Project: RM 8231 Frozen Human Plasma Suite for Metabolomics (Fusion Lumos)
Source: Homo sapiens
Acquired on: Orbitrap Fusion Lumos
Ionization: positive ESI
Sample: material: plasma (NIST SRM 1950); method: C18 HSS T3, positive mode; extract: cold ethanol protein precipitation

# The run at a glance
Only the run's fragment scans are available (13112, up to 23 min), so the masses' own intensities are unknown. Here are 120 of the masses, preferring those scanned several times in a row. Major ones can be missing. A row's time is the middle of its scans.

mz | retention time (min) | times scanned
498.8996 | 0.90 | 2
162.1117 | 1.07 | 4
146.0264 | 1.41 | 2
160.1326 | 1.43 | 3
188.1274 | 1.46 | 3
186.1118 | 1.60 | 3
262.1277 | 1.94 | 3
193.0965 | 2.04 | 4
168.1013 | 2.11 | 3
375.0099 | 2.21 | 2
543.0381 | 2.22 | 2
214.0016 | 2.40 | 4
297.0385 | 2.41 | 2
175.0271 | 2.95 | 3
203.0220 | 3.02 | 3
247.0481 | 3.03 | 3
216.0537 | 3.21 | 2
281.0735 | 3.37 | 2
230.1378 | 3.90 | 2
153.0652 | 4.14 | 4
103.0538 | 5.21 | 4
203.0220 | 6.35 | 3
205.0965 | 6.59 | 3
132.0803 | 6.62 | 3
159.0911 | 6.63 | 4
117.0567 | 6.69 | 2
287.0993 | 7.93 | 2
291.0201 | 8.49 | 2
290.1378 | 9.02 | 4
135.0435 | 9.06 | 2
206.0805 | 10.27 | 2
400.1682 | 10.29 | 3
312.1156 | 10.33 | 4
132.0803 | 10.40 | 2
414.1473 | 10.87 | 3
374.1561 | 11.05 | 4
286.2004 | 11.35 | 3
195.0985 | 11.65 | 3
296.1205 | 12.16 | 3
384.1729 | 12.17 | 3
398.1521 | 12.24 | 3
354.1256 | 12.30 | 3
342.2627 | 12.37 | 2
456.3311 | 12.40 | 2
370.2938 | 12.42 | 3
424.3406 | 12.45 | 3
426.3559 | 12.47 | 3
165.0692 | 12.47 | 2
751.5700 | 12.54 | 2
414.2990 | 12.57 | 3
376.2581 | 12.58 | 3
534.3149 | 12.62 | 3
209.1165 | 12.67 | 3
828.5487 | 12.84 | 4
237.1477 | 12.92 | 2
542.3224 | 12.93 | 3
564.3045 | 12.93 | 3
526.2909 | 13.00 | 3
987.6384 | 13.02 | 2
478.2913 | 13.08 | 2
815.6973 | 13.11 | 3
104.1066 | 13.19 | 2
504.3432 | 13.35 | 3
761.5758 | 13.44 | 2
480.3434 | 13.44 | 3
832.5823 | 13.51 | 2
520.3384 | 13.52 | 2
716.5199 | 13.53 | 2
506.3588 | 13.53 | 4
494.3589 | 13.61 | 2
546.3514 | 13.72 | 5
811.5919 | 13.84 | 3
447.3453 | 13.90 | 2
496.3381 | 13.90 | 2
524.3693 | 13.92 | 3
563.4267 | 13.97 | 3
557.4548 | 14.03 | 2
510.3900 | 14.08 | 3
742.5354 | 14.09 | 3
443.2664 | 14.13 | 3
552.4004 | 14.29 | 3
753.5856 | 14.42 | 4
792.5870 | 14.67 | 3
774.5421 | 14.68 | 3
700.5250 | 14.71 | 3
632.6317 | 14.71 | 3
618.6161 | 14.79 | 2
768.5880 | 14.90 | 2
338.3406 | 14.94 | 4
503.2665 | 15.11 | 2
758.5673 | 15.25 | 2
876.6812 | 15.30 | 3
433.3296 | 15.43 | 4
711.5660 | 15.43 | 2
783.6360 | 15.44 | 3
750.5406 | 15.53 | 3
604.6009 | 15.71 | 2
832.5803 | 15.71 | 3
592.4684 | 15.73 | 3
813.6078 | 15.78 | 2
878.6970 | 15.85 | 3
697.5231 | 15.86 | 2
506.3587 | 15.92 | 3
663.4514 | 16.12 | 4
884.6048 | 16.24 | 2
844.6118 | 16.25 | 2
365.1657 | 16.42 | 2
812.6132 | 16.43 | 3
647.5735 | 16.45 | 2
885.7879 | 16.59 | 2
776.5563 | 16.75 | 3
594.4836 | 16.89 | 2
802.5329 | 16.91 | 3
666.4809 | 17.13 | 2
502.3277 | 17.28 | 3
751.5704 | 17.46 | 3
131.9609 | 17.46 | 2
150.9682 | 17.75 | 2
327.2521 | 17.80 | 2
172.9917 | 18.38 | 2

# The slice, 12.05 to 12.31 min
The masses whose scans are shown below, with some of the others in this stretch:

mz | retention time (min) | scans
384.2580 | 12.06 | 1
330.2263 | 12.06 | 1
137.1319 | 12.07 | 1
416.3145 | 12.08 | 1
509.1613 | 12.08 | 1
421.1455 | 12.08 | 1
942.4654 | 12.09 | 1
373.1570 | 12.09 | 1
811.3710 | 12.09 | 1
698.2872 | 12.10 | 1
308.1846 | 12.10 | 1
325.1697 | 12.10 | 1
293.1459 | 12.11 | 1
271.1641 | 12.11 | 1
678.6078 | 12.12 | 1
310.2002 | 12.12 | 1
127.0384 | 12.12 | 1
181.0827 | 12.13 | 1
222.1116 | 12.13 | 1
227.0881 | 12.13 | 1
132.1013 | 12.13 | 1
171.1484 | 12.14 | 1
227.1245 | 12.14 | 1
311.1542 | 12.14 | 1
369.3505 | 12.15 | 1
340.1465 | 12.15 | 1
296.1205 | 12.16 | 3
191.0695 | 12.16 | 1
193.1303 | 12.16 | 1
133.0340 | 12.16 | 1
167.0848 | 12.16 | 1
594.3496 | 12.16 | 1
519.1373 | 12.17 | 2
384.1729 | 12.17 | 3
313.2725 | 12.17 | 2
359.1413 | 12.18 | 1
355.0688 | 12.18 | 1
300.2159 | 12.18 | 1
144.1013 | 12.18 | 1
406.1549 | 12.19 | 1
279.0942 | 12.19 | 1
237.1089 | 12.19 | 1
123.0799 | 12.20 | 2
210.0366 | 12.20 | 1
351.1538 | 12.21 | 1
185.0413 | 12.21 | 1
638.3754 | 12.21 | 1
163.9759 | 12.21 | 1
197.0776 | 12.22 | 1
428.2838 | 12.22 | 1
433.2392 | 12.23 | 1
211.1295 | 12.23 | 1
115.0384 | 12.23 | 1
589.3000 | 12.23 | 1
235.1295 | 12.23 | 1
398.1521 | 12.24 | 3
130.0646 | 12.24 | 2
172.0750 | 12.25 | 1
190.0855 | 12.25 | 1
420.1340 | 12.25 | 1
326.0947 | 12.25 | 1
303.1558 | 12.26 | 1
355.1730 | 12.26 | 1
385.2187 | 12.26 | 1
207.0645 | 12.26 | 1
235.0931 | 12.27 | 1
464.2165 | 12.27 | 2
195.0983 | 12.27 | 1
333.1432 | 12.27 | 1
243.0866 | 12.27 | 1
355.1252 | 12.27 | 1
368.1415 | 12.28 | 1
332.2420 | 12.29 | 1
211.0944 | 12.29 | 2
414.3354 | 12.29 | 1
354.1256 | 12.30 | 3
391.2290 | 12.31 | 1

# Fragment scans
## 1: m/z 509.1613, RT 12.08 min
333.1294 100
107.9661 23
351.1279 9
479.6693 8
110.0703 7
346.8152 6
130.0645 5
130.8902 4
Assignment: Ion formula probably C22H30NaO12+.
Peak formulas, by exact mass: m/z 333.1294 C16H22NaO6+

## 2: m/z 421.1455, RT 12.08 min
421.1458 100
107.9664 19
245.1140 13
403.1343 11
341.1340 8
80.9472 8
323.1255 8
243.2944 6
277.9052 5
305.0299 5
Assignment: Ion formula probably C19H26NaO9+.

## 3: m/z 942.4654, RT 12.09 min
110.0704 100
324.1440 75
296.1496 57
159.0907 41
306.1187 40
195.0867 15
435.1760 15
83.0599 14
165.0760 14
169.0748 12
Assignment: Tentatively CC(C)CC(NC(=O)C(CC(C)C)NC(=O)C(CO)NC(=O)C(C)NC(=O)C(CO)NC(=O)C(CCC(=O)O)NC(=O)C(Cc1c[nH]c2ccccc12)NC(=O)C(N)Cc1cnc[nH]1)C(=O)O or a related isomer (C43H63N11O13, [M+H]+).
Peak formulas, by exact mass: m/z 83.0599 C4H7N2+; m/z 110.0704 C5H8N3+; m/z 159.0907 C10H11N2+; m/z 165.0760 C7H9N4O+; m/z 169.0748 C11H9N2+; m/z 195.0867 C8H11N4O2+; m/z 296.1496 C18H20N2O2+•; m/z 306.1187 C14H12N9+; m/z 324.1440 C17H18N5O2+

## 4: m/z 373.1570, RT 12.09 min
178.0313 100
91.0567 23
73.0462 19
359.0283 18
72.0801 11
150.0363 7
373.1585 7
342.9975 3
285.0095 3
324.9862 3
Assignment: Likely Desacetyldiltiazem, COc1ccc(C2Sc3ccccc3N(CCN(C)C)C(=O)C2O)cc1 (C20H24N2O3S, [M+H]+). Likely class: Benzothiazepines.
Peak formulas, by exact mass: m/z 72.0801 C4H10N+ from *CCN(C)C; m/z 91.0567 C4H11S+; m/z 150.0363 C8H8NS+; m/z 178.0313 C9H8NOS+; m/z 373.1585 C20H25N2O3S+ (precursor)
Structure candidates for C20H24N2O3S [M+H]+, most likely first: Desacetyldiltiazem, COc1ccc(C2Sc3ccccc3N(CCN(C)C)C(=O)C2O)cc1, p=73%; none of these, p=27%

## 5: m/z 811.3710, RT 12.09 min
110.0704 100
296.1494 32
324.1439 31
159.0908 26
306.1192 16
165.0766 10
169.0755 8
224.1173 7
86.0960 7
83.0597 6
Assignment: C37H51N10O11+; most likely C37H50N10O11 as [M+H]+. No structure assigned.
Peak formulas, by exact mass: m/z 83.0597 C4H7N2+; m/z 86.0960 C5H12N+; m/z 110.0704 C5H8N3+; m/z 159.0908 C10H11N2+; m/z 165.0766 C7H9N4O+; m/z 169.0755 C11H9N2+; m/z 224.1173 C14H14N3+; m/z 296.1494 C16H18N5O+; m/z 306.1192 C14H12N9+; m/z 324.1439 C17H18N5O2+

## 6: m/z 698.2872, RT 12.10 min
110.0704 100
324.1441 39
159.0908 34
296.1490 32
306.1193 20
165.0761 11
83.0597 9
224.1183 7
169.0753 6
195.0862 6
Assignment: C31H40N9O10+; most likely C31H39N9O10 as [M+H]+. No structure assigned. Likely class: Polypeptides.
Peak formulas, by exact mass: m/z 83.0597 C4H7N2+; m/z 110.0704 C5H8N3+; m/z 159.0908 C10H11N2+; m/z 165.0761 C7H9N4O+; m/z 169.0753 C11H9N2+; m/z 195.0862 C8H11N4O2+; m/z 296.1490 C16H18N5O+; m/z 306.1193 C14H12N9+; m/z 324.1441 C17H18N5O2+

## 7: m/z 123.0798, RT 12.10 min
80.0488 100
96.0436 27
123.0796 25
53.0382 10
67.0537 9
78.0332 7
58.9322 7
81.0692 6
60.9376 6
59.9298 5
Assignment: Ion formula probably C8H11O+. A better scan would help confirm this.

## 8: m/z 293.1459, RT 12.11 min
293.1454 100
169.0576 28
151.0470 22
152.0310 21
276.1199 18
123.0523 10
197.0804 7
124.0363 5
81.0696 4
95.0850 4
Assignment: Tentatively the lipid FA 8:1 amide of glutamine (C13H22N2O4, [M+Na]+).
Peak formulas, by exact mass: m/z 81.0696 C6H9+; m/z 95.0850 C7H11+; m/z 123.0523 C4H8N2NaO+; m/z 124.0363 C4H7NNaO2+; m/z 151.0470 C5H8N2NaO2+; m/z 152.0310 C5H7NNaO3+; m/z 169.0576 C5H10N2NaO3+; m/z 197.0804 C10H13O4+ (C3H9N2Na lost); m/z 293.1454 C13H22N2NaO4+ (precursor)

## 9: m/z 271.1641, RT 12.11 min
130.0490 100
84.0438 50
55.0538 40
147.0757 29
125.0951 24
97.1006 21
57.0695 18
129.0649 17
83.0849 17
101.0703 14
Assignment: Comes out with scan 8, and the two masses fit one molecule, C13H22N2O4, as [M+Na]+ there and [M+H]+ here. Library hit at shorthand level: FA 8:1 amide of glutamine | C13H22N2O4 | [M+H]+. The chain is known only by its carbons and double bonds. Belongs to N-acyl amide.
Peak formulas, by exact mass: m/z 55.0538 C4H7+; m/z 83.0849 C6H11+; m/z 84.0438 C4H6NO+; m/z 97.1006 C7H13+; m/z 101.0703 C4H9N2O+; m/z 125.0951 C8H13O+; m/z 129.0649 C5H9N2O2+; m/z 130.0490 C5H8NO3+; m/z 147.0757 C5H11N2O3+

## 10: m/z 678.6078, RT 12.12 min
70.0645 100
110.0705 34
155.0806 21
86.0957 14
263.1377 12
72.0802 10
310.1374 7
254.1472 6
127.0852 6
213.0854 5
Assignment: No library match. No formula scored well. Fragments with one fitting formula: 155.0806 C7H11N2O2+, 127.0852 C6H11N2O+, 110.0705 C5H8N3+, 86.0957 C5H12N+, 72.0802 C4H10N+, 70.0645 C4H8N+.

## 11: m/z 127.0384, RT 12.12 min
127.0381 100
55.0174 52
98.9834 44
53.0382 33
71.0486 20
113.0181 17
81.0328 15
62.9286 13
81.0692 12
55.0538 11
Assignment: Composition C6H7O3+; not identified further.
Peak formulas, by exact mass: m/z 53.0382 C4H5+ (C2H2O3 lost); m/z 55.0174 C3H3O+ (C3H4O2 lost); m/z 55.0538 C4H7+ (C2O3 lost); m/z 71.0486 C4H7O+ (C2O2 lost); m/z 81.0328 C5H5O+ (CH2O2 lost); m/z 127.0381 C6H7O3+ (precursor)

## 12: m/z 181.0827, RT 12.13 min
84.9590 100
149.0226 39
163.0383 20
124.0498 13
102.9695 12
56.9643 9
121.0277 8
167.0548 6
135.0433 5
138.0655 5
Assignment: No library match. No formula scored well. Fragments with one fitting formula: 124.0498 C5H6N3O+.

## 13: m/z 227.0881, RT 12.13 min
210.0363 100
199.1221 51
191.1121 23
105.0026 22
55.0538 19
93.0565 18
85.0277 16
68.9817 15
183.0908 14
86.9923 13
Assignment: Ion formula probably C9H16NaO5+. A better scan would help confirm this. Much of the strong signal is not assigned to this ion.

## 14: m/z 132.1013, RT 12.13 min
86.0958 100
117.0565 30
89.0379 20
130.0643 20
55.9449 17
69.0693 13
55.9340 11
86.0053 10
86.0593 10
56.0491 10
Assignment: Tentatively Isoleucine, CCC(C)C(N)C(=O)O or a related isomer (C6H13NO2, [M+H]+). Likely class: Carboxylic acids and derivatives.
Peak formulas, by exact mass: m/z 56.0491 C3H6N+ (C3H8O2 lost); m/z 69.0693 C5H9+ (CH5NO2 lost); m/z 86.0593 C4H8NO+ (C2H6O lost); m/z 86.0958 C5H12N+ (CH2O2 lost)

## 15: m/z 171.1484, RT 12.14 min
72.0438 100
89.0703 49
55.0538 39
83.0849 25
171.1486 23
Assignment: C9H19N2O+; most likely C9H18N2O as [M+H]+. No structure assigned.
Peak formulas, by exact mass: m/z 55.0538 C4H7+; m/z 72.0438 C3H6NO+ (C6H13N lost); m/z 83.0849 C6H11+ (C3H8N2O lost); m/z 89.0703 C3H9N2O+ (C6H10 lost); m/z 171.1486 C9H19N2O+ (precursor)
Structure candidates for C9H18N2O [M+H]+, most likely first: 3-Cyclohexyl-1,1-dimethylurea, CN(C)C(=O)NC1CCCCC1, p=28%; none of these, p=72%

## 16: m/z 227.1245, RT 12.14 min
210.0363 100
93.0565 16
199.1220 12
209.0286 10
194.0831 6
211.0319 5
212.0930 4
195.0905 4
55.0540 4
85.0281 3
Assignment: Ion formula probably C10H20NaO4+. A better scan would help confirm this. Much of the strong signal is not assigned to this ion.

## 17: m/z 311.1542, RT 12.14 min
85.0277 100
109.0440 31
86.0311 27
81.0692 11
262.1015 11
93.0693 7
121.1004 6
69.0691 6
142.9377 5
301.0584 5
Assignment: Composition C19H20FN2O+; not identified further. Much of the strong signal is not assigned to this ion.

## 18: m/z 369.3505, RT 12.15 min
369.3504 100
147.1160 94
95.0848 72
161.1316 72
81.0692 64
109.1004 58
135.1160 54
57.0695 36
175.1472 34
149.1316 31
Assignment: Composition C27H45+; not identified further. Likely class: Steroids and steroid derivatives.
Peak formulas, by exact mass: m/z 57.0695 C4H9+; m/z 81.0692 C6H9+; m/z 95.0848 C7H11+; m/z 109.1004 C8H13+; m/z 135.1160 C10H15+; m/z 147.1160 C11H15+; m/z 149.1316 C11H17+; m/z 161.1316 C12H17+; m/z 175.1472 C13H19+; m/z 369.3504 C27H45+ (precursor)

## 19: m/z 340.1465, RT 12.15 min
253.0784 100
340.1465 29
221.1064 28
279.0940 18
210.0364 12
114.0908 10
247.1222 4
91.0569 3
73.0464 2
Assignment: [M+H]+ of C19H21N3OS; best candidate, uncertain: Quetiapine Hydroxy Impurity, OCCN1CCN(C2=Nc3ccccc3Sc3ccccc32)CC1. Likely class: Benzothiazepines.
Peak formulas, by exact mass: m/z 114.0908 C6H12NO+; m/z 210.0364 C13H8NS+; m/z 221.1064 C15H13N2+; m/z 247.1222 C17H15N2+ (C2H7NOS lost); m/z 253.0784 C15H13N2S+ (C4H9NO lost); m/z 279.0940 C17H15N2S+ (C2H7NO lost); m/z 340.1465 C19H22N3OS+ (precursor)
Structure candidates for C19H21N3OS [M+H]+, most likely first: Quetiapine Hydroxy Impurity, OCCN1CCN(C2=Nc3ccccc3Sc3ccccc32)CC1, p=70%; [CH2-][S+]1C2=C(C=C=C2)C(N2CCN(CCO)CC2)=Nc2ccccc21 (in silico), p=3%; none of these, p=27%

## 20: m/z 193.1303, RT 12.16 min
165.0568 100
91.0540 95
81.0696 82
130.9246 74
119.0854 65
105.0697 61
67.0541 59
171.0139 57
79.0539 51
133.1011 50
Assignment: Elutes with scan 15, and the two masses fit one molecule, C9H18N2O, as [M+H]+ there and [M+Na]+ here. So this ion is probably C9H18N2NaO+.

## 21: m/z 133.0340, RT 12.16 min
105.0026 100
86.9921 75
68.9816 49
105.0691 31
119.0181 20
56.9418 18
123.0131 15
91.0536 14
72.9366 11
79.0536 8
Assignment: Probably not a sample metabolite as such: magnesium adduct ion, MgC3H9O4+.

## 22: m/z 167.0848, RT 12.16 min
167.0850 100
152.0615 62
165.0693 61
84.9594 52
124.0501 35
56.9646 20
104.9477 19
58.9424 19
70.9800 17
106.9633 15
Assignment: Ion formula probably C13H11+.

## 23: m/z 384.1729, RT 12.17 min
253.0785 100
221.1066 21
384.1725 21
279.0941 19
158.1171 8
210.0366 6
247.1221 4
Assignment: Putatively Quetiapine (C21H25N3O2S, [M+H]+): OCCOCCN1CCN(C2=Nc3ccccc3Sc3ccccc32)CC1 Stereochemistry is not determined. Belongs to Organoheterocyclic compounds / Benzothiazepines.
Peak formulas, by exact mass: m/z 158.1171 C8H16NO2+; m/z 210.0366 C13H8NS+ from *C1=Nc2ccccc2Sc2ccccc21; m/z 221.1066 C15H13N2+; m/z 247.1221 C17H15N2+; m/z 253.0785 C15H13N2S+; m/z 384.1725 C21H26N3O2S+ (precursor)

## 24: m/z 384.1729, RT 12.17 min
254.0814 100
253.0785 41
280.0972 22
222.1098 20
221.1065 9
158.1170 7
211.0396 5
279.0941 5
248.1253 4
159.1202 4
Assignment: Likely Quetiapine, OCCOCCN1CCN(C2=Nc3ccccc3Sc3ccccc32)CC1 (C21H25N3O2S, [M+H]+). Much of the strong signal is not assigned to this ion.

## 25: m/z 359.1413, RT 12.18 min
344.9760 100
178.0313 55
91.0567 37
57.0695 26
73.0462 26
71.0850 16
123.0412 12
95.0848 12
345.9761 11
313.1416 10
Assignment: Ion formula probably C19H23N2O3S+.

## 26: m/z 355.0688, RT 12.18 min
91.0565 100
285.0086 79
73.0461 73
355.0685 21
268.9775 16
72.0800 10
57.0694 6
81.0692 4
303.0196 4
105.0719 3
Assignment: Likely siloxane background ion.

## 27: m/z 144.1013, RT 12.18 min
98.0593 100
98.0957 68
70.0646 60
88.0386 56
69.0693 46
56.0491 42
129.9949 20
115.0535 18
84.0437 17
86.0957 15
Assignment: Composition C7H14NO2+; not identified further.
Peak formulas, by exact mass: m/z 56.0491 C3H6N+ (C4H8O2 lost); m/z 69.0693 C5H9+ (C2H5NO2 lost); m/z 70.0646 C4H8N+ (C3H6O2 lost); m/z 84.0437 C4H6NO+ (C3H8O lost); m/z 86.0957 C5H12N+ (C2H2O2 lost); m/z 88.0386 C3H6NO2+ (C4H8 lost); m/z 98.0593 C5H8NO+ (C2H6O lost); m/z 98.0957 C6H12N+ (CH2O2 lost)

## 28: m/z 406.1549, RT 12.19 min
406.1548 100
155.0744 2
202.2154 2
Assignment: Elutes with scan 23, and the two masses fit one molecule, C21H25N3O2S, as [M+H]+ there and [M+Na]+ here. Likely Quetiapine, OCCOCCN1CCN(C2=Nc3ccccc3Sc3ccccc32)CC1 (C21H25N3O2S, [M+Na]+). Likely class: Benzothiazepines. This ion alone may not settle the call.

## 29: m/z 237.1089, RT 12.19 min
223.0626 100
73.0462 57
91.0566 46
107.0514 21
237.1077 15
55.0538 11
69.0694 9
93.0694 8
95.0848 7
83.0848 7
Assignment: Likely siloxane background ion.

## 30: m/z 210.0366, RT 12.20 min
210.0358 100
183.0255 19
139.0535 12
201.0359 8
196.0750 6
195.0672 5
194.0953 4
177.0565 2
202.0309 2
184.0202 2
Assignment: Ion formula probably C13H8NS+. Possibly formed in the source.
Peak formulas, by exact mass: m/z 139.0535 C11H7+ (C2HNS lost); m/z 177.0565 C13H7N+•; m/z 183.0255 C12H7S+ (HCN lost); m/z 184.0202 C11H6NS+ (C2H2 lost); m/z 210.0358 C13H8NS+ (precursor)

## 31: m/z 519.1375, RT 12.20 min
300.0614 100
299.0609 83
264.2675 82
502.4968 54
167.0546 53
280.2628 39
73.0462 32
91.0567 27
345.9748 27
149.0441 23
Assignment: Likely siloxane background ion. A better scan would help confirm this.

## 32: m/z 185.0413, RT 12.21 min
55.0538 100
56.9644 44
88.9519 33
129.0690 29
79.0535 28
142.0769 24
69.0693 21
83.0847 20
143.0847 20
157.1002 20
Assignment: Ion formula probably C12H9S+. A better scan would help confirm this.

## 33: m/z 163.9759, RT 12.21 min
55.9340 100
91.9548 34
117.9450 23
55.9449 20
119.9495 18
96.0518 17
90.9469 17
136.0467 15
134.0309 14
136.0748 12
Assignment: Likely inorganic or metal-containing ion.

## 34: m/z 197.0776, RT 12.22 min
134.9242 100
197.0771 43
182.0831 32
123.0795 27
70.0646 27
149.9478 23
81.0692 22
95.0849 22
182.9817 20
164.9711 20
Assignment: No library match. No formula scored well. Fragments with one fitting formula: 95.0849 C7H11+, 81.0692 C6H9+.

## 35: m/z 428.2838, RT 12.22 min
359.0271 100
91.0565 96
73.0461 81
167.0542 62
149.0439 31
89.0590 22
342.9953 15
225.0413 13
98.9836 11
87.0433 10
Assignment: Likely siloxane background ion.

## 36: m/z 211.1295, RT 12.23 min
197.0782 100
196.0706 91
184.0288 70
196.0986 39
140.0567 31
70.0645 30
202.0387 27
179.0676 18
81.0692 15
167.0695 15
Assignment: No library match. No formula scored well.

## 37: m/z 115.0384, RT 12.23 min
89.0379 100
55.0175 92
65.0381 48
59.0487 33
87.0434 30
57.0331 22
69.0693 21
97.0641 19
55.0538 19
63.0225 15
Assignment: C5H7O3+; most likely C5H6O3 as [M+H]+. No structure assigned.
Peak formulas, by exact mass: m/z 55.0175 C3H3O+ (C2H4O2 lost); m/z 57.0331 C3H5O+ (C2H2O2 lost); m/z 59.0487 C3H7O+ (C2O2 lost); m/z 87.0434 C4H7O2+ (CO lost)
Structure candidates for C5H6O3 [M+H]+, most likely first: CC1=C(O)C(=O)CO1, p=7%; 2-methoxy-2H-furan-5-one, COC1C=CC(=O)O1, p=4%; 3-methoxy-2(5h)-furanone, COC1=CCOC1=O, p=4%; 4-Methoxy-2(5H)-furanone, COC1=CC(=O)OC1, p=4%; none of these, p=81%

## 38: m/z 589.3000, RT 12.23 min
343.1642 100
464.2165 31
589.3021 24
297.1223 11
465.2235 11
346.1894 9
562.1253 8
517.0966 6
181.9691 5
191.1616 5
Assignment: Ion formula probably C33H41N4O6+.

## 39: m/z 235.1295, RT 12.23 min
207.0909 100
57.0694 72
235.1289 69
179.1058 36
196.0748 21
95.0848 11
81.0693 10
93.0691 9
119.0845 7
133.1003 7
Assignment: Composition C12H20NaO3+; not identified further.
Peak formulas, by exact mass: m/z 57.0694 C4H9+; m/z 81.0693 C6H9+; m/z 93.0691 C7H9+; m/z 95.0848 C7H11+; m/z 119.0845 C9H11+; m/z 133.1003 C10H13+; m/z 179.1058 C11H15O2+; m/z 235.1289 C12H20NaO3+ (precursor)
Structure candidates for C12H20O3 [M+Na]+, most likely first: Dihydrojasmonic Acid, CCCCCC1C(=O)CCC1CC(=O)O, p=27%; none of these, p=73%

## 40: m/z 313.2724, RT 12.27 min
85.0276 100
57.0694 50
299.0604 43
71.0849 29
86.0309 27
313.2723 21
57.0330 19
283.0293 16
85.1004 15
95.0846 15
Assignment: Tentatively the lipid MG 16:0 (C19H38O4, [M+H-H2O]+).
Peak formulas, by exact mass: m/z 57.0330 C3H5O+; m/z 57.0694 C4H9+; m/z 71.0849 C5H11+; m/z 85.0276 C4H5O2+; m/z 85.1004 C6H13+; m/z 95.0846 C7H11+; m/z 313.2723 C19H37O3+ (precursor)

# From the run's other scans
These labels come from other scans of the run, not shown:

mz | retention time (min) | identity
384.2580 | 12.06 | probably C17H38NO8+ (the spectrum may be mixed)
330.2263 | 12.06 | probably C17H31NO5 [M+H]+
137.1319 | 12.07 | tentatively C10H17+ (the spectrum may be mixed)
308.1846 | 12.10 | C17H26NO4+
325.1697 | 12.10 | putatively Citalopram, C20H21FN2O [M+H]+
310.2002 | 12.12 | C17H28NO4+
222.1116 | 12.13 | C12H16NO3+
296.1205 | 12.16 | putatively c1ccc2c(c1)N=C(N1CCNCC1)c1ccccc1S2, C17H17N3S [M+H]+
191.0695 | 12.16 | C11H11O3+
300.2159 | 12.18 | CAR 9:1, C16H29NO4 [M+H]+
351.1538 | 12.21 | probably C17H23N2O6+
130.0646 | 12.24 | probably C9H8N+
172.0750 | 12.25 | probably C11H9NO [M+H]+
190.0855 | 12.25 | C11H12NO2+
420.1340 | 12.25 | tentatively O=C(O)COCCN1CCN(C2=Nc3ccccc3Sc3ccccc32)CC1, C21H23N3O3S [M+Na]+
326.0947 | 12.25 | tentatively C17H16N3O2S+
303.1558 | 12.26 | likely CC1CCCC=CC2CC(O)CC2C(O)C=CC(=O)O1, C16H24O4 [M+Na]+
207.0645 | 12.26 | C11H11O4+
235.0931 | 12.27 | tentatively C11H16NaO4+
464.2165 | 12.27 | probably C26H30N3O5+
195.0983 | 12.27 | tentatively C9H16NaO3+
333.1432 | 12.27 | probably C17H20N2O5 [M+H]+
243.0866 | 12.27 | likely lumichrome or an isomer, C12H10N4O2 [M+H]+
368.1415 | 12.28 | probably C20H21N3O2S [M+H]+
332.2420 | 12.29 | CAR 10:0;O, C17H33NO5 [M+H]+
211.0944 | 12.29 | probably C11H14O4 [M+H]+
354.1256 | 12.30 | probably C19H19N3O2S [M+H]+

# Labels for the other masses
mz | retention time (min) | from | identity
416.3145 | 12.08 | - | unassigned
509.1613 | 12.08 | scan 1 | tentatively C22H30NaO12+
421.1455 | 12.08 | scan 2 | tentatively C19H26NaO9+
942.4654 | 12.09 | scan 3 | tentatively CC(C)CC(NC(=O)C(CC(C)C)NC(=O)C(CO)NC(=O)C(C)NC(=O)C(CO)NC(=O)C(CCC(=O)O)NC(=O)C(Cc1c[nH]c2ccccc12)NC(=O)C(N)Cc1cnc[nH]1)C(=O)O or an isomer, C43H63N11O13 [M+H]+
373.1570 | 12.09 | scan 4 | likely Desacetyldiltiazem, C20H24N2O3S [M+H]+
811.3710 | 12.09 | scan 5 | probably C37H50N10O11 [M+H]+
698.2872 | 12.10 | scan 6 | probably C31H39N9O10 [M+H]+
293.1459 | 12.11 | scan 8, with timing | probably [M+Na]+ of the molecule that gives 271.1641 (putatively FA 8:1 amide of glutamine)
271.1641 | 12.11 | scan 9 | putatively FA 8:1 amide of glutamine, C13H22N2O4 [M+H]+
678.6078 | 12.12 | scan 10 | unassigned
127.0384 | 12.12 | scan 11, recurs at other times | C6H7O3+ (perhaps background, or a peak's tail)
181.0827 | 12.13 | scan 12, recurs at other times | unassigned (perhaps background, or a peak's tail)
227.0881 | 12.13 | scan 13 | tentatively C9H16NaO5+ (the spectrum may be mixed)
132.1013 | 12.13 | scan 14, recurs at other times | tentatively Isoleucine or an isomer, C6H13NO2 [M+H]+ (perhaps background, or a peak's tail)
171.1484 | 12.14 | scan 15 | probably C9H18N2O [M+H]+
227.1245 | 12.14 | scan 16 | tentatively C10H20NaO4+ (the spectrum may be mixed)
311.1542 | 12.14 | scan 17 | probably C19H20FN2O+ (the spectrum may be mixed)
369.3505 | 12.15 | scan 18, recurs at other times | C27H45+ (perhaps background, or a peak's tail)
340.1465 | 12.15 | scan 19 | tentatively Quetiapine Hydroxy Impurity, C19H21N3OS [M+H]+
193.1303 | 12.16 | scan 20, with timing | probably [M+Na]+ of the molecule that gives 171.1484 (C9H18N2O)
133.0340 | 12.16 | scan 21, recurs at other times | probably a magnesium adduct ion (perhaps background, or a peak's tail)
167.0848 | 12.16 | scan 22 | tentatively C13H11+
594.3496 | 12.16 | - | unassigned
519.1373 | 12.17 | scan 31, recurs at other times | probably a siloxane background ion (perhaps background, or a peak's tail)
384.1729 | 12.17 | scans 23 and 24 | putatively Quetiapine, C21H25N3O2S [M+H]+
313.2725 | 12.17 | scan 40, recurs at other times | tentatively MG 16:0, C19H38O4 [M+H-H2O]+ (perhaps background, or a peak's tail)
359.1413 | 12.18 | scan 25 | tentatively C19H23N2O3S+
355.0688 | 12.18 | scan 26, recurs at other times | probably a siloxane background ion (perhaps background, or a peak's tail)
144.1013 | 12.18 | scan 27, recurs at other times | C7H14NO2+ (perhaps background, or a peak's tail)
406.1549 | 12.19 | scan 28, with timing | probably [M+Na]+ of the molecule that gives 384.1729 (putatively Quetiapine)
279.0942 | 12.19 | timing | probably [M+H-NH3]+ of the molecule that gives 296.1205 (putatively c1ccc2c(c1)N=C(N1CCNCC1)c1ccccc1S2)
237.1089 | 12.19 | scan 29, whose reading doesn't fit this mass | unassigned
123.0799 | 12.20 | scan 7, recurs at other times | tentatively C8H11O+ (perhaps background, or a peak's tail)
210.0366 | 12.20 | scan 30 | tentatively C13H8NS+
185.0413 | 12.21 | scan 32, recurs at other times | tentatively C12H9S+ (perhaps background, or a peak's tail)
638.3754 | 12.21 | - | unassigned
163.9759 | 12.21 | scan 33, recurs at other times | probably an inorganic or metal-containing ion (perhaps background, or a peak's tail)
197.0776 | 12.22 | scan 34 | unassigned
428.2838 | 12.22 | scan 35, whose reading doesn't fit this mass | unassigned
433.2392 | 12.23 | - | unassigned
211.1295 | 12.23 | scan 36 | unassigned
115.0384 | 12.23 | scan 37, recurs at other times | probably C5H6O3 [M+H]+ (perhaps background, or a peak's tail)
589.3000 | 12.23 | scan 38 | tentatively C33H41N4O6+
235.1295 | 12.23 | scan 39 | C12H20NaO3+
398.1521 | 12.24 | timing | probably [M+H]+ of the molecule that gives 420.1340 (tentatively O=C(O)COCCN1CCN(C2=Nc3ccccc3Sc3ccccc32)CC1)
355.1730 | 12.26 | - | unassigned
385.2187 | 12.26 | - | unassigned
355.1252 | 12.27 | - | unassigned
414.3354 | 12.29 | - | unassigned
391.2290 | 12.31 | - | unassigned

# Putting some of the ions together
- At 12.11 min, 2 masses probably come from one molecule, putatively FA 8:1 amide of glutamine (C13H22N2O4): 271.1641 [M+H]+ and 293.1459 [M+Na]+.
- At 12.14 min, 2 masses probably come from one molecule, C9H18N2O: 171.1484 [M+H]+ and 193.1303 [M+Na]+.
- At 12.16 min, 2 masses probably come from one molecule, putatively c1ccc2c(c1)N=C(N1CCNCC1)c1ccccc1S2 (C17H17N3S): 296.1205 [M+H]+ and 279.0942 [M+H-NH3]+.
- At 12.17 min, 2 masses probably come from one molecule, putatively Quetiapine (C21H25N3O2S): 384.1729 [M+H]+ and 406.1549 [M+Na]+.
- At 12.25 min, 2 masses probably come from one molecule, tentatively O=C(O)COCCN1CCN(C2=Nc3ccccc3Sc3ccccc32)CC1 (C21H23N3O3S): 420.1340 [M+Na]+ and 398.1521 [M+H]+.